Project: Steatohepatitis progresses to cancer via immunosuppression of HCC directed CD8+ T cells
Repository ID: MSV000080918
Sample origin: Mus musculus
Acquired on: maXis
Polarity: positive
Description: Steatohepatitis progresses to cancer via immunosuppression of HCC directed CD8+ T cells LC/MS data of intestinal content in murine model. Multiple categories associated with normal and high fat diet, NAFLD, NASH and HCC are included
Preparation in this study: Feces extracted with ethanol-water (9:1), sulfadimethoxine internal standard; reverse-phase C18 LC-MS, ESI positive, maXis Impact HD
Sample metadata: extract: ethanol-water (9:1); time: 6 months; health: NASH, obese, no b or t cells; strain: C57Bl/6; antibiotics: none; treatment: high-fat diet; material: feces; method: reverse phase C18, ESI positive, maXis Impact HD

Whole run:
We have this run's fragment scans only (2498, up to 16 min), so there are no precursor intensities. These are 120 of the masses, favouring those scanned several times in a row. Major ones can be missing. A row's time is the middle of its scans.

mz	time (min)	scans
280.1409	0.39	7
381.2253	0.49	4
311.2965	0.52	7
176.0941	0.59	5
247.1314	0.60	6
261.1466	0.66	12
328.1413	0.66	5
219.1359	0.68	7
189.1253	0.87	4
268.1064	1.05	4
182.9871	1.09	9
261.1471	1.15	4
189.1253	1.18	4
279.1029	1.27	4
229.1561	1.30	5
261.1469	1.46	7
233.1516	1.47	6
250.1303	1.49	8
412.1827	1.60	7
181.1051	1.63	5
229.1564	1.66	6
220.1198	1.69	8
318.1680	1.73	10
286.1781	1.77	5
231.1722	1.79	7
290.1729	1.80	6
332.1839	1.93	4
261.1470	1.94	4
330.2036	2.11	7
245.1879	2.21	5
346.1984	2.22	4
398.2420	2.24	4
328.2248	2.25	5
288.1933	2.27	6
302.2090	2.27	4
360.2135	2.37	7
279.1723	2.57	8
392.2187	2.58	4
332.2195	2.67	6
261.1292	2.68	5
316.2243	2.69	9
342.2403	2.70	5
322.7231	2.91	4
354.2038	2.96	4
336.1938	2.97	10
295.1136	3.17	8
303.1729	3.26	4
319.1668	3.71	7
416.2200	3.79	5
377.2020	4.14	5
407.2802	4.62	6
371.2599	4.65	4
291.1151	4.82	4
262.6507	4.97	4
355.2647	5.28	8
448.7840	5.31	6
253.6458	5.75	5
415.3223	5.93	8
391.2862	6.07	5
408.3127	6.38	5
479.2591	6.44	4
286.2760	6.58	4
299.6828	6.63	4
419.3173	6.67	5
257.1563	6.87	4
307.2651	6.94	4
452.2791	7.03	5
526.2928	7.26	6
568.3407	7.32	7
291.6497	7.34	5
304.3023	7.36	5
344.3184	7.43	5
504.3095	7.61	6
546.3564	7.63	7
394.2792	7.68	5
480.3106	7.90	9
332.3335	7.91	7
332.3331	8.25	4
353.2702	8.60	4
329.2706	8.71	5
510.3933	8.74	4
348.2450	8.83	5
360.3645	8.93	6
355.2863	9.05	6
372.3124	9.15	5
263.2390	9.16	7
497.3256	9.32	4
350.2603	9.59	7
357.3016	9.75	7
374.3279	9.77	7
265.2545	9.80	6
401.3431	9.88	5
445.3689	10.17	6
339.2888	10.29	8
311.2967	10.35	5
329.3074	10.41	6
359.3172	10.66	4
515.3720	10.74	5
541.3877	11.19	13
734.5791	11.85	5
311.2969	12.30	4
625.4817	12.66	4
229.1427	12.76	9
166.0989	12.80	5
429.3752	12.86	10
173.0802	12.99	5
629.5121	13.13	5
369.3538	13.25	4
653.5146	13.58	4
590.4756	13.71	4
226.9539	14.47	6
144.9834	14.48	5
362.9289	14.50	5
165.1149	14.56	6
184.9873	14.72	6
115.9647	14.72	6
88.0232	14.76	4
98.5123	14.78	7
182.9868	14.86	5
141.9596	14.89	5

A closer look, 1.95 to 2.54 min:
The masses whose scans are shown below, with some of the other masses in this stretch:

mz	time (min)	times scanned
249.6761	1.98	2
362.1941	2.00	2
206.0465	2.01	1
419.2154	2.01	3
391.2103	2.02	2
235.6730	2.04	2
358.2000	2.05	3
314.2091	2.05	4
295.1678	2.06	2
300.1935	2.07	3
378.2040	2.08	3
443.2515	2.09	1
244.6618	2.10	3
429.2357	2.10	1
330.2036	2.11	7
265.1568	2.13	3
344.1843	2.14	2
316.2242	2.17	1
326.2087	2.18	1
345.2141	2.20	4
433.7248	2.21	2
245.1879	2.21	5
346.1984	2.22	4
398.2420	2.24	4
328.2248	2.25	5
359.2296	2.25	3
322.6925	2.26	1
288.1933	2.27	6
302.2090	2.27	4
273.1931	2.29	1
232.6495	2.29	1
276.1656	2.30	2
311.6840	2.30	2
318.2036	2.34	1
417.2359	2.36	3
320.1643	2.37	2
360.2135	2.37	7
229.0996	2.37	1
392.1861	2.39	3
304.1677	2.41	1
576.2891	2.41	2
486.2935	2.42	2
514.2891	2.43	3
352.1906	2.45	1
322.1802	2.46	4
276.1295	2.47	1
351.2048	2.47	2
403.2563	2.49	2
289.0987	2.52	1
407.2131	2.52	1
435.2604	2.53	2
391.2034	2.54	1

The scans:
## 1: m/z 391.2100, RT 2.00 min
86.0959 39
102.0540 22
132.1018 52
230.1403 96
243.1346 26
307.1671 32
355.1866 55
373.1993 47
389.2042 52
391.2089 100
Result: Ion C17H31N2O8+, likely [M+H]+ of C17H30N2O8; structure open. (p = 0.75).
Fragment ions: 373.1993 = C17H29N2O7+ (loss of H2O) | 355.1866 = C17H27N2O6+ (loss of 2 H2O) | 307.1671 = C16H23N2O4+ | 243.1346 = C11H19N2O4+ | 230.1403 = C11H20NO4+ | 132.1018 = C6H14NO2+ | 102.0540 = C4H8NO2+ | 86.0959 = C5H12N+

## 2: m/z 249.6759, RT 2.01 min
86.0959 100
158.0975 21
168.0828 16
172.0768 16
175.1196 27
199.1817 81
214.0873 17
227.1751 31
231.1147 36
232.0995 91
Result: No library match. No formula scored well.

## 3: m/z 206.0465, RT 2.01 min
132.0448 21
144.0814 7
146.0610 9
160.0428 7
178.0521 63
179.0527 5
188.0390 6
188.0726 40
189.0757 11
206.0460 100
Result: Likely xanthurenic acid, O=C(O)c1cc(O)c2cccc(O)c2n1 (C10H7NO4, [M+H]+). (p = 0.72). Class: Quinolines and derivatives.
Fragment ions: 206.0460 = C10H8NO4+ precursor | 178.0521 = C9H8NO3+ (loss of CO) | 132.0448 = C8H6NO+ (loss of C2H2O3)
Structure candidates for C10H7NO4 [M+H]+, most likely first: 0.72 xanthurenic acid, O=C(O)c1cc(O)c2cccc(O)c2n1 | 0.28 something else

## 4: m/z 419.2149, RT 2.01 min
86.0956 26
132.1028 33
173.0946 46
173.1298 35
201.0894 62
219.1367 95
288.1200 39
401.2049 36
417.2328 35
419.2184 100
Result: Ion C17H31N4O8+, likely [M+H]+ of C17H30N4O8; structure open. (p = 0.78).
Fragment ions: 419.2184 = C17H31N4O8+ precursor | 401.2049 = C17H29N4O7+ (loss of H2O) | 288.1200 = C11H18N3O6+ | 219.1367 = C9H19N2O4+ | 201.0894 = C8H13N2O4+ | 173.1298 = C8H17N2O2+ | 173.0946 = C7H13N2O3+ | 132.1028 = C6H14NO2+ | 86.0956 = C5H12N+

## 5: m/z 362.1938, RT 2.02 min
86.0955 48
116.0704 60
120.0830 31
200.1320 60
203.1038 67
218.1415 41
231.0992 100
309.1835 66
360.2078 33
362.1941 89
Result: Ion C15H28N3O7+, likely [M+H]+ of C15H27N3O7; structure open. (p = 0.90).
Fragment ions: 362.1941 = C15H28N3O7+ precursor | 231.0992 = C9H15N2O5+ | 218.1415 = C10H20NO4+ | 203.1038 = C8H15N2O4+ | 116.0704 = C5H10NO2+ | 86.0955 = C5H12N+

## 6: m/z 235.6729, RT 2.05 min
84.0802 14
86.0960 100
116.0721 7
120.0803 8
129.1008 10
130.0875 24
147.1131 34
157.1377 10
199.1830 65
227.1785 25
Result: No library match. No formula scored well.

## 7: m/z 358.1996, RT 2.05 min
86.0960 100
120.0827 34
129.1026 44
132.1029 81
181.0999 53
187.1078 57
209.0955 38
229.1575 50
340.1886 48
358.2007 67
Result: Ion C16H28N3O6+, likely [M+H]+ of C16H27N3O6; structure open. (p = 0.83).
Fragment ions: 358.2007 = C16H28N3O6+ precursor | 340.1886 = C16H26N3O5+ (loss of H2O) | 229.1575 = C11H21N2O3+ | 187.1078 = C8H15N2O3+ | 181.0999 = C9H13N2O2+ | 132.1029 = C6H14NO2+ | 129.1026 = C6H13N2O+ | 120.0827 = C8H10N+ | 86.0960 = C5H12N+

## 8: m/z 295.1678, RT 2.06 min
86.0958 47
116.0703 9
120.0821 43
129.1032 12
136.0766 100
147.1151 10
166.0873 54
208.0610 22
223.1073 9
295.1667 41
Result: [M+H]+ of C15H22N2O4; a weak lead is H-Tyr-Leu-OH, CC(C)CC(NC(=O)C(N)Cc1ccc(O)cc1)C(=O)O or something close to it. (p = 0.60).
Fragment ions: 295.1667 = C15H23N2O4+ precursor | 223.1073 = C11H15N2O3+ (loss of C4H8O) | 208.0610 = C10H10NO4+ (loss of C5H13N) | 166.0873 = C9H12NO2+ | 147.1151 = C6H15N2O2+ | 136.0766 = C8H10NO+ | 129.1032 = C6H13N2O+ | 120.0821 = C8H10N+ | 116.0703 = C5H10NO2+ | 86.0958 = C5H12N+

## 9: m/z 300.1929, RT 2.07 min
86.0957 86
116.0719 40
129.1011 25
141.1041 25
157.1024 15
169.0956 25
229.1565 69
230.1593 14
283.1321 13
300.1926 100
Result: Ion formula probably C14H26N3O4+. This scan alone may not settle the call. (p = 0.82).
Fragment ions: 300.1926 = C14H26N3O4+ precursor | 229.1565 = C11H21N2O3+ (loss of C3H5NO) | 157.1024 = C12H13+ | 141.1041 = C7H13N2O+ | 116.0719 = C5H10NO2+ | 86.0957 = C5H12N+
Structure candidates for C14H25N3O4 [M+H]+, most likely first: 0.22 Ala-Pro-Ile, CCC(C)C(NC(=O)C1CCCN1C(=O)C(C)N)C(=O)O | 0.10 Ala-Pro-Leu, CC(C)CC(NC(=O)C1CCCN1C(=O)C(C)N)C(=O)O | 0.05 Pro-Ala-Ile, CCC(C)C(NC(=O)C(C)NC(=O)C1CCCN1)C(=O)O | 0.63 something else

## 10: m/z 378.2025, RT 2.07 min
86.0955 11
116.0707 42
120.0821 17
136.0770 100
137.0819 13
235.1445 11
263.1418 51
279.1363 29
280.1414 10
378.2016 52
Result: [M+H]+ of C19H27N3O5; a weak lead is Tyr-Val-Pro, CC(C)C(NC(=O)C(N)Cc1ccc(O)cc1)C(=O)N1CCCC1C(=O)O or something close to it. (p = 0.51).
Fragment ions: 378.2016 = C19H28N3O5+ precursor | 279.1363 = C14H19N2O4+ (loss of C5H9NO) | 263.1418 = C14H19N2O3+ | 235.1445 = C13H19N2O2+ | 136.0770 = C8H10NO+ | 120.0821 = C8H10N+ | 116.0707 = C5H10NO2+ | 86.0955 = C5H12N+
Structure candidates for C19H27N3O5 [M+H]+, most likely first: 0.11 Tyr-Val-Pro, CC(C)C(NC(=O)C(N)Cc1ccc(O)cc1)C(=O)N1CCCC1C(=O)O | 0.08 Val-Tyr-Pro, CC(C)C(N)C(=O)NC(Cc1ccc(O)cc1)C(=O)N1CCCC1C(=O)O | 0.81 something else

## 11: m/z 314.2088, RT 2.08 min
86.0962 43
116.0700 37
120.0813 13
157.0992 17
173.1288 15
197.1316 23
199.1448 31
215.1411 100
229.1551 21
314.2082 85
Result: Ion formula probably C15H28N3O4+. This scan alone may not settle the call. (p = 0.67).
Fragment ions: 314.2082 = C15H28N3O4+ precursor | 229.1551 = C11H21N2O3+ (loss of C4H7NO) | 215.1411 = C10H19N2O3+ (loss of C5H9NO) | 199.1448 = C10H19N2O2+ | 173.1288 = C8H17N2O2+ | 157.0992 = C7H13N2O2+ | 120.0813 = C8H10N+ | 116.0700 = C5H10NO2+ | 86.0962 = C5H12N+

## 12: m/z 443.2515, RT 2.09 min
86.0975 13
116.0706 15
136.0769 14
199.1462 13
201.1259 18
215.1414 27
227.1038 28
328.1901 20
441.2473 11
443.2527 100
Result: Ion formula probably C20H35N4O7+. This scan alone may not settle the call. (p = 0.71).
Fragment ions: 443.2527 = C20H35N4O7+ precursor | 328.1901 = C15H26N3O5+ | 227.1038 = C10H15N2O4+ | 215.1414 = C10H19N2O3+ | 201.1259 = C9H17N2O3+ | 199.1462 = C10H19N2O2+ | 136.0769 = C8H10NO+ | 116.0706 = C5H10NO2+ | 86.0975 = C5H12N+

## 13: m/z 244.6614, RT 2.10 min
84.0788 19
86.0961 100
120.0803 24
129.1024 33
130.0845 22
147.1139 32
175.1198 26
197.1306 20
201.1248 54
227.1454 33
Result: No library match. No formula scored well.

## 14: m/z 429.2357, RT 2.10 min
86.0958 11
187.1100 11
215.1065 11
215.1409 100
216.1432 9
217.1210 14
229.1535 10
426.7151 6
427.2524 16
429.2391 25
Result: Ion C19H33N4O7+, likely [M+H]+ of C19H32N4O7; structure open. (p = 0.92).
Fragment ions: 429.2391 = C19H33N4O7+ precursor | 217.1210 = C9H17N2O4+ | 215.1409 = C10H19N2O3+ | 187.1100 = C8H15N2O3+ | 86.0958 = C5H12N+
Structure candidates for C19H32N4O7 [M+H]+, most likely first: 0.06 CC(C)C(N)C(=O)NC(CC(=O)O)C(=O)N1CCCC1C(=O)NC(C(=O)O)C(C)C (in silico) | 0.06 CC(C)C(NC(=O)C1CCCN1C(=O)C(NC(=O)C(N)CC(=O)O)C(C)C)C(=O)O (in silico) | 0.88 something else

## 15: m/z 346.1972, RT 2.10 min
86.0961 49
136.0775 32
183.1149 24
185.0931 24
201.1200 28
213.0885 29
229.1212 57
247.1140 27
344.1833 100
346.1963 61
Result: Ion C15H28N3O6+, likely [M+H]+ of C15H27N3O6; structure open. (p = 0.89).
Fragment ions: 346.1963 = C15H28N3O6+ precursor | 229.1212 = C10H17N2O4+ | 213.0885 = C9H13N2O4+ | 185.0931 = C8H13N2O3+ | 183.1149 = C9H15N2O2+ | 136.0775 = C8H10NO+ | 86.0961 = C5H12N+

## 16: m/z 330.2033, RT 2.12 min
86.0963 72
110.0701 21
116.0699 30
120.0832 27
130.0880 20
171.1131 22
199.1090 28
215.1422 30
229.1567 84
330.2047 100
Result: Ion formula probably C15H28N3O5+. (p = 0.76).
Fragment ions: 330.2047 = C15H28N3O5+ precursor | 229.1567 = C11H21N2O3+ | 199.1090 = C9H15N2O3+ | 171.1131 = C8H15N2O2+ | 130.0880 = C6H12NO2+ | 116.0699 = C5H10NO2+ | 86.0963 = C5H12N+
Structure candidates for C15H27N3O5 [M+H]+, most likely first: 0.14 Thr-Pro-Ile, CCC(C)C(NC(=O)C1CCCN1C(=O)C(N)C(C)O)C(=O)O | 0.06 Thr-Leu-Pro, CC(C)CC(NC(=O)C(N)C(C)O)C(=O)N1CCCC1C(=O)O | 0.04 Thr-Ile-Pro, CCC(C)C(NC(=O)C(N)C(C)O)C(=O)N1CCCC1C(=O)O | 0.76 something else

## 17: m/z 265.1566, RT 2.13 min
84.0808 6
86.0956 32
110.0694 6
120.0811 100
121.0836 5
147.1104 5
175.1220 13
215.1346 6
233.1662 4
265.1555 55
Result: [M+H]+ of C14H20N2O3; probably Phenylalanylvaline, CC(C)C(NC(=O)C(N)Cc1ccccc1)C(=O)O or a near isomer. (p = 0.84). Class: Carboxylic acids and derivatives.
Fragment ions: 265.1555 = C14H21N2O3+ precursor | 120.0811 = C8H10N+ | 86.0956 = C5H12N+ | 84.0808 = C5H10N+

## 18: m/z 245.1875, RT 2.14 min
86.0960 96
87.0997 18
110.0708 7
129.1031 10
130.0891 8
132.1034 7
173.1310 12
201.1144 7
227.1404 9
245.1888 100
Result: Ion C12H25N2O3+, likely [M+H]+ of C12H24N2O3; structure open. (p = 0.90).
Fragment ions: 245.1888 = C12H25N2O3+ precursor | 173.1310 = C8H17N2O2+ (loss of C4H8O) | 132.1034 = C6H14NO2+ | 129.1031 = C6H13N2O+ | 86.0960 = C5H12N+
Structure candidates for C12H24N2O3 [M+H]+, most likely first: 0.13 Leucylleucine, CC(C)CC(N)C(=O)NC(CC(C)C)C(=O)O | 0.06 H-Leu-Ile-OH, CCC(C)C(NC(=O)C(N)CC(C)C)C(=O)O | 0.81 something else

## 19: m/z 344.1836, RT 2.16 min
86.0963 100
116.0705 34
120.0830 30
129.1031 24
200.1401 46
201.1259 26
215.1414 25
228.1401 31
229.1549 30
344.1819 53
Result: Ion formula probably C15H26N3O6+. This scan alone may not settle the call. (p = 0.77).
Fragment ions: 344.1819 = C15H26N3O6+ precursor | 229.1549 = C11H21N2O3+ | 215.1414 = C10H19N2O3+ | 201.1259 = C9H17N2O3+ | 200.1401 = C9H18N3O2+ | 129.1031 = C6H13N2O+ | 116.0705 = C5H10NO2+ | 86.0963 = C5H12N+

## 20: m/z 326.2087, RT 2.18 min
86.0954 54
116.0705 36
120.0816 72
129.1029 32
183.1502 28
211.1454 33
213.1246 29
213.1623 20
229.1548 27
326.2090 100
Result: Ion formula probably C16H28N3O4+. (p = 0.59).
Fragment ions: 326.2090 = C16H28N3O4+ precursor | 229.1548 = C11H21N2O3+ (loss of C5H7NO) | 213.1623 = C11H21N2O2+ | 213.1246 = C10H17N2O3+ | 211.1454 = C11H19N2O2+ | 183.1502 = C10H19N2O+ | 129.1029 = C6H13N2O+ | 120.0816 = C8H10N+ | 116.0705 = C5H10NO2+ | 86.0954 = C5H12N+

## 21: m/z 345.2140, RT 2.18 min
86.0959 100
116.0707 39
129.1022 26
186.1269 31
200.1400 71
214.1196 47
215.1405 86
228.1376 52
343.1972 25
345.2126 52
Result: Ion C15H29N4O5+, likely [M+H]+ of C15H28N4O5; structure open. (p = 0.74).
Fragment ions: 345.2126 = C15H29N4O5+ precursor | 215.1405 = C10H19N2O3+ | 214.1196 = C9H16N3O3+ | 200.1400 = C9H18N3O2+ | 186.1269 = C13H16N+ | 129.1022 = C6H13N2O+ | 116.0707 = C5H10NO2+ | 86.0959 = C5H12N+

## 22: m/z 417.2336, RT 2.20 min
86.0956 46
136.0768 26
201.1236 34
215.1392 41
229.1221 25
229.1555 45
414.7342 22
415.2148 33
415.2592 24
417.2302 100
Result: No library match. No formula scored well. By mass alone: 86.0956 C5H12N+. Often a marker: 86.0956 (leucine or isoleucine immonium); isomers are possible.

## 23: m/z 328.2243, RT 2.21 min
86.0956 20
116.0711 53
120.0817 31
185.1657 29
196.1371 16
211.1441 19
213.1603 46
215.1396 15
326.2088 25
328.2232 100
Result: [M+H]+ of C16H29N3O4; a weak lead is Ile-Val-Pro, CCC(C)C(N)C(=O)NC(C(=O)N1CCCC1C(=O)O)C(C)C or something close to it. (p = 0.50).
Fragment ions: 328.2232 = C16H30N3O4+ precursor | 215.1396 = C10H19N2O3+ | 213.1603 = C11H21N2O2+ | 211.1441 = C11H19N2O2+ | 185.1657 = C10H21N2O+ | 120.0817 = C8H10N+ | 116.0711 = C5H10NO2+ | 86.0956 = C5H12N+
Structure candidates for C16H29N3O4 [M+H]+, most likely first: 0.06 Leu-Val-Pro, CC(C)CC(N)C(=O)NC(C(=O)N1CCCC1C(=O)O)C(C)C | 0.06 Ile-Val-Pro, CCC(C)C(N)C(=O)NC(C(=O)N1CCCC1C(=O)O)C(C)C | 0.88 something else

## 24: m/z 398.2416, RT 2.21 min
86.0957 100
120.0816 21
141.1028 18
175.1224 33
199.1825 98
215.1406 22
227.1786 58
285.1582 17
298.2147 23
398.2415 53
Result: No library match. No formula scored well. By mass alone: 120.0816 C8H10N+, 86.0957 C5H12N+. Often a marker: 120.0816 (phenylalanine immonium), 86.0957 (leucine or isoleucine immonium); isomers are possible.

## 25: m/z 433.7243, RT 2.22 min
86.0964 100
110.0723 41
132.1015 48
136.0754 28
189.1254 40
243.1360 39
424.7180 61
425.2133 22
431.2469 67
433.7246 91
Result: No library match. No formula scored well. By mass alone: 86.0964 C5H12N+. Often a marker: 86.0964 (leucine or isoleucine immonium); isomers are possible.

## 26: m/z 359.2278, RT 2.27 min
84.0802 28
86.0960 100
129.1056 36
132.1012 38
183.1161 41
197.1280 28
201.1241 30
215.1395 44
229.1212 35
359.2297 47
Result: Ion formula probably C16H31N4O5+. This scan alone may not settle the call. (p = 0.66).
Fragment ions: 359.2297 = C16H31N4O5+ precursor | 215.1395 = C10H19N2O3+ | 201.1241 = C9H17N2O3+ | 197.1280 = C10H17N2O2+ | 183.1161 = C14H15+ | 86.0960 = C5H12N+ | 84.0802 = C5H10N+

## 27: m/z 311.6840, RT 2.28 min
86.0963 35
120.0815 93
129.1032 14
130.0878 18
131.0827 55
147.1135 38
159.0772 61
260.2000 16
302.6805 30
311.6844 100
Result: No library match. No formula scored well. By mass alone: 86.0963 C5H12N+. Often a marker: 86.0963 (leucine or isoleucine immonium); isomers are possible.

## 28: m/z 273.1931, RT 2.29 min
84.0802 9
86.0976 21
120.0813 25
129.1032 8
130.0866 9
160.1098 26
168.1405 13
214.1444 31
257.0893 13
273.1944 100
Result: Ion C12H25N4O3+, likely [M+H]+ of C12H24N4O3; structure open. (p = 0.91). Class: Carboxylic acids and derivatives. This scan alone may not settle the call.
Fragment ions: 273.1944 = C12H25N4O3+ precursor | 214.1444 = C11H20NO3+ (loss of CH5N3) | 168.1405 = C10H18NO+ | 160.1098 = C6H14N3O2+ | 130.0866 = C6H12NO2+ | 129.1032 = C6H13N2O+ | 120.0813 = C8H10N+ | 86.0976 = C5H12N+ | 84.0802 = C5H10N+
Structure candidates for C12H24N4O3 [M+H]+, most likely first: 0.11 CCC(C)C(NC(=O)CCCCNC(=N)N)C(=O)O (in silico) | 0.07 CC(C)CC(NC(=O)CCCCNC(=N)N)C(=O)O (in silico) | 0.82 something else

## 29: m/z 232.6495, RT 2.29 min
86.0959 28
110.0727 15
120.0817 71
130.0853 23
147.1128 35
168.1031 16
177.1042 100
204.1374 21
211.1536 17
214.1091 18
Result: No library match. No formula scored well.

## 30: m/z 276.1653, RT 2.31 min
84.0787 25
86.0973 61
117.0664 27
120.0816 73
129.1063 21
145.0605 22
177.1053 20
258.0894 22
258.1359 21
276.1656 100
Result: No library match. No formula scored well. By mass alone: 145.0605 C5H9N2O3+, 86.0973 C5H12N+. Often a marker: 86.0973 (leucine or isoleucine immonium); isomers are possible.

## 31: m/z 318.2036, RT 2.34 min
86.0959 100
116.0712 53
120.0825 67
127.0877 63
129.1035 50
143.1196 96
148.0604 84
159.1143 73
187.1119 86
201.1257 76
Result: Ion C14H28N3O5+, likely [M+H]+ of C14H27N3O5; structure open. This scan alone may not settle the call. (p = 0.84).
Fragment ions: 201.1257 = C9H17N2O3+ | 187.1119 = C13H15O+ | 159.1143 = C7H15N2O2+ | 148.0604 = C5H10NO4+ | 143.1196 = C7H15N2O+ | 129.1035 = C6H13N2O+ | 127.0877 = C6H11N2O+ | 120.0825 = C8H10N+ | 116.0712 = C5H10NO2+ | 86.0959 = C5H12N+

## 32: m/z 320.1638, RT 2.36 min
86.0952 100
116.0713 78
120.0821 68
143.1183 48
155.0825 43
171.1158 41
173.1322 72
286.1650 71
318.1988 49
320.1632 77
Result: Ion C16H22N3O4+, likely [M+H]+ of C16H21N3O4; structure open. This scan alone may not settle the call. (p = 0.81).
Fragment ions: 320.1632 = C16H22N3O4+ precursor | 173.1322 = C13H17+ | 155.0825 = C7H11N2O2+ | 143.1183 = C7H15N2O+ | 120.0821 = C8H10N+ | 116.0713 = C5H10NO2+
Structure candidates for C16H21N3O4 [M+H]+, most likely first: 0.08 Gly-Phe-Pro, NCC(=O)NC(Cc1ccccc1)C(=O)N1CCCC1C(=O)O | 0.08 Gly-Pro-Phe, NCC(=O)N1CCCC1C(=O)NC(Cc1ccccc1)C(=O)O | 0.84 something else

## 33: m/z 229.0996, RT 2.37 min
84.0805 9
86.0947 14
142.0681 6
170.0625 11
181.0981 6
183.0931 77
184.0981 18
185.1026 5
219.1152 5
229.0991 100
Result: Ion formula probably C13H13N2O2+. This scan alone may not settle the call. (p = 0.72).
Fragment ions: 229.0991 = C13H13N2O2+ precursor | 183.0931 = C12H11N2+ (loss of CH2O2) | 170.0625 = C11H8NO+ (loss of C2H5NO)
Structure candidates for C13H12N2O2 [M+H]+, most likely first: 0.44 CC1=NC(C(=O)O)Cc2c1[nH]c1ccccc21 | 0.56 something else

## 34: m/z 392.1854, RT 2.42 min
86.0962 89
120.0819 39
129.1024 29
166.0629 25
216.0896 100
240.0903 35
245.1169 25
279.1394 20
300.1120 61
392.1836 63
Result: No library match. No formula scored well. By mass alone: 120.0819 C8H10N+, 86.0962 C5H12N+. Often a marker: 120.0819 (phenylalanine immonium), 86.0962 (leucine or isoleucine immonium); isomers are possible.

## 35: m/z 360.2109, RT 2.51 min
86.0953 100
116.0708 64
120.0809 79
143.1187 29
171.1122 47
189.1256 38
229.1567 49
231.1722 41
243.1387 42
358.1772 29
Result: Ion C16H30N3O6+, likely [M+H]+ of C16H29N3O6; structure open. This scan alone may not settle the call. (p = 0.76).
Fragment ions: 231.1722 = C11H23N2O3+ | 229.1567 = C11H21N2O3+ | 189.1256 = C8H17N2O3+ | 171.1122 = C8H15N2O2+ | 143.1187 = C7H15N2O+ | 120.0809 = C8H10N+ | 116.0708 = C5H10NO2+

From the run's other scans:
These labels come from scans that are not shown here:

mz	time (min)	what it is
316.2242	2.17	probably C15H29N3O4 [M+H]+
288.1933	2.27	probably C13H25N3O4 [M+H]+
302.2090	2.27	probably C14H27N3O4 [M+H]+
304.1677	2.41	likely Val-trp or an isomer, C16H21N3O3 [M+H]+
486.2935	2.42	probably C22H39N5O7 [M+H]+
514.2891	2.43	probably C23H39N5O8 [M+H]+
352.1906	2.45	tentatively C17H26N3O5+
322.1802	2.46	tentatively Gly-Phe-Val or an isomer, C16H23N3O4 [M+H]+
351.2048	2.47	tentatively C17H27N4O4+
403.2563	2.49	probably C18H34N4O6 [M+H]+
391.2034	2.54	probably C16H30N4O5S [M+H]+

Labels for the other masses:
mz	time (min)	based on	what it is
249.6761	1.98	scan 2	not assigned
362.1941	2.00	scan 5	probably C15H27N3O7 [M+H]+
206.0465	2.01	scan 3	likely xanthurenic acid, C10H7NO4 [M+H]+
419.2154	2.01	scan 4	probably C17H30N4O8 [M+H]+
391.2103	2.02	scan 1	probably C17H30N2O8 [M+H]+
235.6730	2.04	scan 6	not assigned
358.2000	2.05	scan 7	probably C16H27N3O6 [M+H]+
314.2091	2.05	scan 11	tentatively C15H28N3O4+
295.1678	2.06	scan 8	tentatively H-Tyr-Leu-OH or an isomer, C15H22N2O4 [M+H]+
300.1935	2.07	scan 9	tentatively C14H26N3O4+
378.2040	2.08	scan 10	tentatively Tyr-Val-Pro or an isomer, C19H27N3O5 [M+H]+
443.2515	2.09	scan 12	tentatively C20H35N4O7+
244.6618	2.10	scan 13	not assigned
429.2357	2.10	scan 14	probably C19H32N4O7 [M+H]+
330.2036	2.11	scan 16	tentatively C15H28N3O5+
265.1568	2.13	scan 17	likely Phenylalanylvaline or an isomer, C14H20N2O3 [M+H]+
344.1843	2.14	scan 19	tentatively C15H26N3O6+
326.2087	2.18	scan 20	tentatively C16H28N3O4+
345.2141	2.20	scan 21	probably C15H28N4O5 [M+H]+
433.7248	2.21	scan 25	not assigned
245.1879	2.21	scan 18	probably C12H24N2O3 [M+H]+
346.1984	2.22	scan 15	probably C15H27N3O6 [M+H]+
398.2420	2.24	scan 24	not assigned
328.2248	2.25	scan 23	tentatively Ile-Val-Pro or an isomer, C16H29N3O4 [M+H]+
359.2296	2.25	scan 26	tentatively C16H31N4O5+
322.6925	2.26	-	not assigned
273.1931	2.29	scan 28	probably C12H24N4O3 [M+H]+
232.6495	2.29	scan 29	not assigned
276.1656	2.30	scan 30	not assigned
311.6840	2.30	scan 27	not assigned
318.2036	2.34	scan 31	probably C14H27N3O5 [M+H]+
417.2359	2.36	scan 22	not assigned
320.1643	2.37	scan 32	probably C16H21N3O4 [M+H]+
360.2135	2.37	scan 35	probably C16H29N3O6 [M+H]+
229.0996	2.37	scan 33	tentatively C13H13N2O2+
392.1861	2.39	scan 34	not assigned
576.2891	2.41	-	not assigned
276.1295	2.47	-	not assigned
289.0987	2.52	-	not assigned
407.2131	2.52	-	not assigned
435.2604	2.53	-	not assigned